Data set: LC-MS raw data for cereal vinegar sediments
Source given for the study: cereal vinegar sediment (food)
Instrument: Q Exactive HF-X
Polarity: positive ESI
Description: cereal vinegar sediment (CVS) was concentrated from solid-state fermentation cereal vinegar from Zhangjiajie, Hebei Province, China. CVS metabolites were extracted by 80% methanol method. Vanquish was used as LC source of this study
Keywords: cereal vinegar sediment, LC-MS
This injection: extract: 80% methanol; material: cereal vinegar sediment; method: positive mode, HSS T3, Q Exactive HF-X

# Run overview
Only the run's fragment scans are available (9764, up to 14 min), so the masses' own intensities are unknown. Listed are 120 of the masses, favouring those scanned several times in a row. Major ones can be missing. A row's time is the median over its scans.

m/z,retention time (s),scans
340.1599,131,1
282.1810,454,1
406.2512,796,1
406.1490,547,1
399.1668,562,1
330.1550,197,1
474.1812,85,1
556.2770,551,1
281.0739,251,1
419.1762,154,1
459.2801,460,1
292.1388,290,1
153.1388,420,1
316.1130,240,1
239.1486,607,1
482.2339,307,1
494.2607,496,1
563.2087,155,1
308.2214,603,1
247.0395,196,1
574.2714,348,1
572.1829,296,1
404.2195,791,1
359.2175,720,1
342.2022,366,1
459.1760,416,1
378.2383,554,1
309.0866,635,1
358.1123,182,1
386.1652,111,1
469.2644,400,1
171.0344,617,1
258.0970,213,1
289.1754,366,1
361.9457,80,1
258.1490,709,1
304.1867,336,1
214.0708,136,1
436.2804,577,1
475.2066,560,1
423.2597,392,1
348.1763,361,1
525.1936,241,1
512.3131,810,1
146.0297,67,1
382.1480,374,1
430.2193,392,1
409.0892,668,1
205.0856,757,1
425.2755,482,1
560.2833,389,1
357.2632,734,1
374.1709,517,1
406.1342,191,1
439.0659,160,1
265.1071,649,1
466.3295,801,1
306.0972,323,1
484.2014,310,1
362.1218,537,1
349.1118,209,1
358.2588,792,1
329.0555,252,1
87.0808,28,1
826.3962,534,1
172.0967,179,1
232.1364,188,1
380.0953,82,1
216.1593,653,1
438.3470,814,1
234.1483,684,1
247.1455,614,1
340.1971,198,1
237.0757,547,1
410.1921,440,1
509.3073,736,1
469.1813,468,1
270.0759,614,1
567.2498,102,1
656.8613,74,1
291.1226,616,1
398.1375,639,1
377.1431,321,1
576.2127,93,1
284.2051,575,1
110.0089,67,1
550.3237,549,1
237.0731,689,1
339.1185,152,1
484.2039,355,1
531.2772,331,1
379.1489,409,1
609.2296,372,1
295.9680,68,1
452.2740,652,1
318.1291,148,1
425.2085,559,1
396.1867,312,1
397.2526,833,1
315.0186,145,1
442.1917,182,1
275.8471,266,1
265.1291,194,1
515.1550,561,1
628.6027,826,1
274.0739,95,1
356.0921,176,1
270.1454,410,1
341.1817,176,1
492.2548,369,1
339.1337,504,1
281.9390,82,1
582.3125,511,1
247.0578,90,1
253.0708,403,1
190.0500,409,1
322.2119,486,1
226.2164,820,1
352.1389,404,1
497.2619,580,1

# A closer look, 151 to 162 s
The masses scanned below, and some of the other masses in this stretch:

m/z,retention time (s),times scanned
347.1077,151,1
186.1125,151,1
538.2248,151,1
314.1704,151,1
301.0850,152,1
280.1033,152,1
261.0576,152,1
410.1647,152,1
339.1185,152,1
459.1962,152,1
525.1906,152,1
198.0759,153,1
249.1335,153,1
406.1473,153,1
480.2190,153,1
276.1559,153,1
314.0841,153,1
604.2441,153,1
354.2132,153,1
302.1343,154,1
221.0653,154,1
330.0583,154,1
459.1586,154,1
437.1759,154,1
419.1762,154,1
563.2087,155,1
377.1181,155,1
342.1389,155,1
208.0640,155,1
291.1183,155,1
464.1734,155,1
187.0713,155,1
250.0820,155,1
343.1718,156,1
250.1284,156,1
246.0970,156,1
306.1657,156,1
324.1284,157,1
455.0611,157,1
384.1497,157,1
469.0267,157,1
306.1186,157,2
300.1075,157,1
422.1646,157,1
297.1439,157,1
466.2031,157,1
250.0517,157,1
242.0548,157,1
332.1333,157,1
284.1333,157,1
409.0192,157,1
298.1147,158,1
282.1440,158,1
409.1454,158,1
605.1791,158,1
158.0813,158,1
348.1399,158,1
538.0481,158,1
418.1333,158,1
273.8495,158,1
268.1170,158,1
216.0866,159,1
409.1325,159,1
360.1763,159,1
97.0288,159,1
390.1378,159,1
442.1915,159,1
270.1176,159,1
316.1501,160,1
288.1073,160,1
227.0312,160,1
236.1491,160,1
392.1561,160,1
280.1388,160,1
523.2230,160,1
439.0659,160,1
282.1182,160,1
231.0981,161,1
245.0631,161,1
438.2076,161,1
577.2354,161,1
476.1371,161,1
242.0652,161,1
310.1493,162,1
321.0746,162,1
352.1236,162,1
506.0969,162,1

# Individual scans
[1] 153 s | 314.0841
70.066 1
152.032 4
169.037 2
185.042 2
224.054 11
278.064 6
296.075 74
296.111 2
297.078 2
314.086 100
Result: [M+Na]+ of C11H17NO8; a weak lead is N-Fructosyl pyroglutamate, O=C(O)C1CCC(=O)N1CC1(O)OC(CO)C(O)C1O or something close to it. (p = 0.55).
Possible structures for C11H17NO8 [M+Na]+ (probability):
  0.18 N-Fructosyl pyroglutamate, O=C(O)C1CCC(=O)N1CC1(O)OC(CO)C(O)C1O
  0.09 O=C(O)C1CCC(=O)N1CC1(O)OCC(O)C(O)C1O
  0.73 something else
Peak assignments:
  314.086 C11H17NNaO8+ (precursor)
  296.075 C11H15NNaO7+
  224.054 C8H11NNaO5+
  152.032 C5H7NNaO3+

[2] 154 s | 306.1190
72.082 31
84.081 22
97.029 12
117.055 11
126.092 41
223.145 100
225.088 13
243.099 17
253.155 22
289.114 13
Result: Tentative composition C12H20NO8+. This scan alone may not settle the call. Some main peaks are unassigned, so the spectrum may be mixed.

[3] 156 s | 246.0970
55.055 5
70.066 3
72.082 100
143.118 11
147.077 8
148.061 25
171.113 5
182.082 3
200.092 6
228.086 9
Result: C10H16NO6+; most likely C10H15NO6 as [M+H]+. No structure assigned. (p = 0.97). Likely class: Carboxylic acids and derivatives.
Peak assignments:
  200.092 C9H14NO4+
  148.061 C5H10NO4+
  72.082 C4H10N+
  55.055 C4H7+

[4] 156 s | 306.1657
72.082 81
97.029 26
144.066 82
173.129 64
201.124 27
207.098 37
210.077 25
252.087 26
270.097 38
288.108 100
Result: Composition C12H24N3O6+; not identified further. Another ion of the same compound would help confirm this. (p = 0.91).
Peak assignments:
  210.077 C10H12NO4+
  207.098 C7H15N2O5+
  201.124 C9H17N2O3+
  173.129 C8H17N2O2+
  144.066 C6H10NO3+
  97.029 C5H5O2+
  72.082 C4H10N+

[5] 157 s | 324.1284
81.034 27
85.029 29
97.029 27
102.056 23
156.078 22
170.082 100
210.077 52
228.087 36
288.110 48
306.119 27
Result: C12H22NO9+; most likely C12H21NO9 as [M+H]+. No structure assigned. (p = 0.95).
Peak assignments:
  288.110 C12H18NO7+
  228.087 C10H14NO5+
  210.077 C10H12NO4+
  170.082 C8H12NO3+
  102.056 C4H8NO2+
  97.029 C5H5O2+
  85.029 C4H5O2+
  81.034 C5H5O+

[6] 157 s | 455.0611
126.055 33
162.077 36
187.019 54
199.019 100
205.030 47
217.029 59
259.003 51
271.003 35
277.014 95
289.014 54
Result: Fragments with one fitting formula: 126.055 C6H8NO2+.

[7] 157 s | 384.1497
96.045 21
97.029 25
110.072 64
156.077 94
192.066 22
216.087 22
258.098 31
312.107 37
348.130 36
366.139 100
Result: Tentative composition C14H26NO11+. Another ion of the same compound would help confirm this. (p = 0.81).
Peak assignments:
  348.130 C14H22NO9+
  258.098 C11H16NO6+
  216.087 C9H14NO5+
  192.066 C10H10NO3+
  97.029 C5H5O2+
  96.045 C5H6NO+

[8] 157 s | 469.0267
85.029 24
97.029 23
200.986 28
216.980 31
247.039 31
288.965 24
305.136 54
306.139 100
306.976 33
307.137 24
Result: Neutral losses: C6H10O5 to 306.976, C6H12O6 to 288.965. Fragments with one fitting formula: 97.029 C5H5O2+, 85.029 C4H5O2+.

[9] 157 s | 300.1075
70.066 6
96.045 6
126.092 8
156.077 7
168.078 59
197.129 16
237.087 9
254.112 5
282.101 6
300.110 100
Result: Composition C13H18NO7+; not identified further. This scan alone may not settle the call.

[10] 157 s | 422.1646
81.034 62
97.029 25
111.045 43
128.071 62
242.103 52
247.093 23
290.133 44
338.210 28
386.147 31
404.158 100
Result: Neutral losses: 2 H2O to 386.147, C6H12O6 to 242.103. Fragments with one fitting formula: 128.071 C6H10NO2+, 111.045 C6H7O2+, 97.029 C5H5O2+, 81.034 C5H5O+.

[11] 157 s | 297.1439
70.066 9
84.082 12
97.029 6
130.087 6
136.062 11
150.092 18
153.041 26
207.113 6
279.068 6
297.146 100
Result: Tentative composition C14H21N2O5+. This scan alone may not settle the call. (p = 0.65).
Peak assignments:
  297.146 C14H21N2O5+ (precursor)
  207.113 C11H15N2O2+
  150.092 C9H12NO+
  130.087 C6H12NO2+
  97.029 C5H5O2+
  84.082 C5H10N+
  70.066 C4H8N+

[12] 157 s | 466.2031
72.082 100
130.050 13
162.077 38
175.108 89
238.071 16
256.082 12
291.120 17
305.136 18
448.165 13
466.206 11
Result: Fragments with one fitting formula: 130.050 C5H8NO3+, 72.082 C4H10N+.

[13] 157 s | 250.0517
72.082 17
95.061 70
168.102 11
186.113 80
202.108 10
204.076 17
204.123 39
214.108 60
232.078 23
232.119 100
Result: Fragments with one fitting formula: 95.061 C5H7N2+, 72.082 C4H10N+.

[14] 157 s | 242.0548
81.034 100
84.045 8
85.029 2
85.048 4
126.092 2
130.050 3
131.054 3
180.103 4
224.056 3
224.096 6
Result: Fragments with one fitting formula: 84.045 C4H6NO+, 81.034 C5H5O+.

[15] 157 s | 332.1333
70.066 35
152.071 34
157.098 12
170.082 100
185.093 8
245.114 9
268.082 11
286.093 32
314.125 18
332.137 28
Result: Composition C14H22NO8+; not identified further. (p = 0.99).
Peak assignments:
  332.137 C14H22NO8+ (precursor)
  314.125 C14H20NO7+
  286.093 C12H16NO7+
  268.082 C12H14NO6+
  170.082 C8H12NO3+
  152.071 C8H10NO2+
  70.066 C4H8N+

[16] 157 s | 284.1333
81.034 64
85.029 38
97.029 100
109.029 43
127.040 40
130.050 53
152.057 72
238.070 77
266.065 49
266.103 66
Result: Fragments with one fitting formula: 130.050 C5H8NO3+, 127.040 C6H7O3+, 109.029 C6H5O2+, 97.029 C5H5O2+, 85.029 C4H5O2+, 81.034 C5H5O+.

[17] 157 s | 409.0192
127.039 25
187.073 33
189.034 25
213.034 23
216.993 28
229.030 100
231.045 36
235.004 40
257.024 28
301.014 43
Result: Fragments with one fitting formula: 127.039 C6H7O3+.

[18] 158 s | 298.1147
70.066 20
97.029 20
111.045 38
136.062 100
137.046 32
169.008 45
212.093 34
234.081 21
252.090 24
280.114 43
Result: Neutral losses: C6H10O5 to 136.062. Fragments with one fitting formula: 137.046 C5H5N4O+, 136.062 C5H6N5+, 97.029 C5H5O2+, 70.066 C4H8N+.

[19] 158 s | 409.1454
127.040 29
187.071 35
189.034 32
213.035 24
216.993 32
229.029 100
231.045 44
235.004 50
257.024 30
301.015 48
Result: Fragments with one fitting formula: 127.040 C6H7O3+.

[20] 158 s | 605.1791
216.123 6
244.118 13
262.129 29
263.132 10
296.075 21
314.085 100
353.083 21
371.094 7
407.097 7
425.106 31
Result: Elutes with scan 1, and together they fit one molecule, C11H17NO8, as [M+Na]+ there and [2M+Na]+ here. [2M+Na]+ of C11H17NO8; a weak lead is N-Fructosyl pyroglutamate, O=C(O)C1CCC(=O)N1CC1(O)OC(CO)C(O)C1O or something close to it. Another ion of the same compound would help confirm this. (p = 0.50).
Peak assignments:
  407.097 C17H20NaO10+
  353.083 C9H18N2NaO11+
  314.085 C11H17NNaO8+
  296.075 C11H15NNaO7+
  262.129 C11H20NO6+
  244.118 C11H18NO5+
  216.123 C10H18NO4+

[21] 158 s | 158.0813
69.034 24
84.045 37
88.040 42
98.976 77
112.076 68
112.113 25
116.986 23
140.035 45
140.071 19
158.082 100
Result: Composition C7H12NO3+; not identified further. (p = 0.98).
Possible structures for C7H11NO3 [M+H]+ (probability):
  0.23 Paramethadione, CCC1(C)OC(=O)N(C)C1=O
  0.77 something else
Peak assignments:
  158.082 C7H12NO3+ (precursor)
  140.071 C7H10NO2+
  112.076 C6H10NO+
  88.040 C3H6NO2+
  84.045 C4H6NO+
  69.034 C4H5O+

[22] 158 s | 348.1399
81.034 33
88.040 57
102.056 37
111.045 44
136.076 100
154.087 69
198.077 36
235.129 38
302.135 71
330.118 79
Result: Tentative composition C13H22N3O8+. (p = 0.56).
Peak assignments:
  302.135 C12H20N3O6+
  235.129 C9H19N2O5+
  198.077 C9H12NO4+
  154.087 C8H12NO2+
  136.076 C8H10NO+
  111.045 C6H7O2+
  102.056 C4H8NO2+
  88.040 C3H6NO2+
  81.034 C5H5O+

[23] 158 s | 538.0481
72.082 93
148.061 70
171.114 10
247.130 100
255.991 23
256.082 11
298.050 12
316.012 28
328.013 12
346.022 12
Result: Fragments with one fitting formula: 171.114 C8H15N2O2+, 72.082 C4H10N+.

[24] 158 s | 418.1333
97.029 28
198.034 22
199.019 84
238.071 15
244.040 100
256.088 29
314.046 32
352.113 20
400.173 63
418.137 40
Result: Neutral losses: C6H12O6 to 238.071. Fragments with one fitting formula: 97.029 C5H5O2+.

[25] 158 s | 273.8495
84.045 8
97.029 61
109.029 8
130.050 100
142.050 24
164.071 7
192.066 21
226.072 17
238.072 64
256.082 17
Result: Unassigned.

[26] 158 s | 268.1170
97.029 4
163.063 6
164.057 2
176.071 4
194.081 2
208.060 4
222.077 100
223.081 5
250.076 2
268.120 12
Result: Neutral losses: C2H6O to 222.077. Ranked ion formulas (unconfirmed): C13H18NO5+, score 0.72. The first would be C13H17NO5 as [M+H]+. Under C13H18NO5+: peaks explained: 222.077 C11H12NO4+, 208.060 C10H10NO4+, 97.029 C5H5O2+.

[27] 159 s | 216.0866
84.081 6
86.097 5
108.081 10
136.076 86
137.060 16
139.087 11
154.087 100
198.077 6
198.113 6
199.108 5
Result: Composition C9H14NO5+; not identified further. (p = 1.00).
Peak assignments:
  198.077 C9H12NO4+
  154.087 C8H12NO2+
  137.060 C8H9O2+
  136.076 C8H10NO+
  108.081 C7H10N+
  86.097 C5H12N+
  84.081 C5H10N+

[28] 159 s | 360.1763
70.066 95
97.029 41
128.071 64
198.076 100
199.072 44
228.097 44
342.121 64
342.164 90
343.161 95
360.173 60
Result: Fragments with one fitting formula: 128.071 C6H10NO2+, 97.029 C5H5O2+, 70.066 C4H8N+.

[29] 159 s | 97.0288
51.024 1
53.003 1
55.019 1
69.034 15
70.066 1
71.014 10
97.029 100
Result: C5H5O2+; most likely C5H4O2 as [M+H]+. No structure assigned. (p = 0.87).
Possible structures for C5H4O2 [M+H]+ (probability):
  0.14 4-Pyrone, O=c1ccocc1
  0.05 2,5-dioxabicyclo[4.1.0]hepta-1(6),3-diene, C1=COC2=C(C2)O1
  0.81 something else
Peak assignments:
  97.029 C5H5O2+ (precursor)
  71.014 C3H3O2+
  69.034 C4H5O+
  55.019 C3H3O+
  53.003 C3HO+
  51.024 C4H3+

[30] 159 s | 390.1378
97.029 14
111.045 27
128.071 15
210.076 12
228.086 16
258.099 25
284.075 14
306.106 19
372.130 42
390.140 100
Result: Neutral losses: H2O to 372.130, C6H10O5 to 228.086, C6H12O6 to 210.076. Fragments with one fitting formula: 128.071 C6H10NO2+, 111.045 C6H7O2+, 97.029 C5H5O2+.

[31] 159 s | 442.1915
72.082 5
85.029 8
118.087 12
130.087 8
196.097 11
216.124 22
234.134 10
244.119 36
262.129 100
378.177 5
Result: Composition C17H32NO12+; not identified further. (p = 1.00).
Peak assignments:
  378.177 C16H28NO9+
  262.129 C11H20NO6+
  244.119 C11H18NO5+
  234.134 C10H20NO5+
  216.124 C10H18NO4+
  196.097 C10H14NO3+
  130.087 C6H12NO2+
  118.087 C5H12NO2+
  85.029 C4H5O2+
  72.082 C4H10N+

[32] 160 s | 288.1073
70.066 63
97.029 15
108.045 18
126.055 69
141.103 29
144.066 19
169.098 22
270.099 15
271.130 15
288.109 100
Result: Composition C12H18NO7+; not identified further. Another ion of the same compound would help confirm this. (p = 0.93).
Peak assignments:
  288.109 C12H18NO7+ (precursor)
  270.099 C12H16NO6+
  144.066 C6H10NO3+
  126.055 C6H8NO2+
  108.045 C6H6NO+
  97.029 C5H5O2+
  70.066 C4H8N+

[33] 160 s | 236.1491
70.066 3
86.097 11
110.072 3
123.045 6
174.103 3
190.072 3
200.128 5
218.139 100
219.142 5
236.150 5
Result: C10H22NO5+; most likely C10H21NO5 as [M+H]+. No structure assigned. (p = 0.95). Likely class: Organooxygen compounds.
Peak assignments:
  236.150 C10H22NO5+ (precursor)
  218.139 C10H20NO4+
  200.128 C10H18NO3+
  123.045 C7H7O2+
  86.097 C5H12N+

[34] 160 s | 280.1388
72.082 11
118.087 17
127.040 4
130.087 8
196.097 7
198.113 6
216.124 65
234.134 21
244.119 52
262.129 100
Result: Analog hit: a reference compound | CC(C)CC(NC(C=O)C(O)C(O)C(O)CO)C(=O)O | [M+H]+ | delta -14.0157 | -CH2. That gives C11H21NO7 ([M+H]+). Probably one CH2 fewer (demethylated form or lower homolog); the site is not known. The formula is firmer than the structure.
Peak assignments:
  262.129 C11H20NO6+
  244.119 C11H18NO5+
  234.134 C10H20NO5+
  216.124 C10H18NO4+
  198.113 C10H16NO3+
  196.097 C10H14NO3+
  127.040 C6H7O3+
  118.087 C5H12NO2+
  72.082 C4H10N+

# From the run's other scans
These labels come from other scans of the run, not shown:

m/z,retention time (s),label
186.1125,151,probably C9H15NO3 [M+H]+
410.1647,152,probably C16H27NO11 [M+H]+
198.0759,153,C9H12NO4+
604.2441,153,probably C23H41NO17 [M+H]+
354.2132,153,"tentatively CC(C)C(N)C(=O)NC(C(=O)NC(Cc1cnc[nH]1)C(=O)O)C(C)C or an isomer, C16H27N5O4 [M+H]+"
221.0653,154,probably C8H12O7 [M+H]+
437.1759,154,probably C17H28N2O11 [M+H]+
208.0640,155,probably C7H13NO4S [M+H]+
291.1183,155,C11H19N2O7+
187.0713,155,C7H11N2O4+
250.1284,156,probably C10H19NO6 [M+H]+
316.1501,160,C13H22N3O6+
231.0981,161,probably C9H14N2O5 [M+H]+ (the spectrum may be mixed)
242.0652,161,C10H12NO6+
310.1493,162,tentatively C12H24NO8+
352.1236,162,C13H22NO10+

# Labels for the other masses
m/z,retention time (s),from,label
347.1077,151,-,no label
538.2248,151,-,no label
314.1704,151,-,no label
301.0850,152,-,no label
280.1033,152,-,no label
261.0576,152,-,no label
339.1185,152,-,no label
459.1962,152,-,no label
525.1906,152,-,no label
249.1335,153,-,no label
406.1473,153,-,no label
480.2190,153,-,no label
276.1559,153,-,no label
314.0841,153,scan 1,"tentatively N-Fructosyl pyroglutamate or an isomer, C11H17NO8 [M+Na]+"
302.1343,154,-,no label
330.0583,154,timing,probably [M+K]+ of the molecule that gives 314.0841 (tentatively N-Fructosyl pyroglutamate or an isomer)
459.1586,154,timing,probably [M+Na]+ of the molecule that gives 437.1759 (C17H28N2O11)
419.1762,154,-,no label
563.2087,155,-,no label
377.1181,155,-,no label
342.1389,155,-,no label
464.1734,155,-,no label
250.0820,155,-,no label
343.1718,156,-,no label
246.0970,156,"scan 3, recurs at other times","probably C10H15NO6 [M+H]+ (perhaps background, or a peak's tail)"
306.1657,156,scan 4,probably C12H24N3O6+
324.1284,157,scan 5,probably C12H21NO9 [M+H]+
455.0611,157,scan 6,no label
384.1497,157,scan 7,tentatively C14H26NO11+
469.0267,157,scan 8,no label
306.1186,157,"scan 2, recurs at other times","tentatively C12H20NO8+ (the spectrum may be mixed) (perhaps background, or a peak's tail)"
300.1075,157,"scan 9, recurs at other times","probably C13H18NO7+ (perhaps background, or a peak's tail)"
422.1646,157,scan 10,no label
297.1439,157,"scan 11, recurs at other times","tentatively C14H21N2O5+ (perhaps background, or a peak's tail)"
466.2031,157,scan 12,no label
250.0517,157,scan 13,no label
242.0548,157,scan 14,no label
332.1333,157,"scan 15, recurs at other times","C14H22NO8+ (perhaps background, or a peak's tail)"
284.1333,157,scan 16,no label
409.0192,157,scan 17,no label
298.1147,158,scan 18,no label
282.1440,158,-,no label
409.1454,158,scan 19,no label
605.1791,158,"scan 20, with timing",probably [2M+Na]+ of the molecule that gives 314.0841 (tentatively N-Fructosyl pyroglutamate or an isomer)
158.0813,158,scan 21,C7H12NO3+
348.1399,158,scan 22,tentatively C13H22N3O8+
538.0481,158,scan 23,no label
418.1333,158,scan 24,no label
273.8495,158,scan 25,no label
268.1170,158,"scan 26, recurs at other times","no label (perhaps background, or a peak's tail)"
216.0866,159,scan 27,C9H14NO5+
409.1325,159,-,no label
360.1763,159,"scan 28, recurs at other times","no label (perhaps background, or a peak's tail)"
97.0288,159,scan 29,probably C5H4O2 [M+H]+
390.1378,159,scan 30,no label
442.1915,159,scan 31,C17H32NO12+
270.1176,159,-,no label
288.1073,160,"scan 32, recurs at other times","probably C12H18NO7+ (perhaps background, or a peak's tail)"
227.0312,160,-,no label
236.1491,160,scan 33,probably C10H21NO5 [M+H]+
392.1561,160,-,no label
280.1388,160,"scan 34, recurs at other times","probably C11H21NO7 [M+H]+ (perhaps background, or a peak's tail)"
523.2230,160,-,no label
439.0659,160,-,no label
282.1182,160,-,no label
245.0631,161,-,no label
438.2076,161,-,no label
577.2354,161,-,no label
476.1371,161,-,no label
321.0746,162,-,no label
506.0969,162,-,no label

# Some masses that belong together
- At 153 s, 3 masses probably come from one molecule, tentatively N-Fructosyl pyroglutamate or an isomer (C11H17NO8): 314.0841 [M+Na]+, 330.0583 [M+K]+ and 605.1791 [2M+Na]+.
- At 154 s, 2 masses probably come from one molecule, C17H28N2O11: 437.1759 [M+H]+ and 459.1586 [M+Na]+.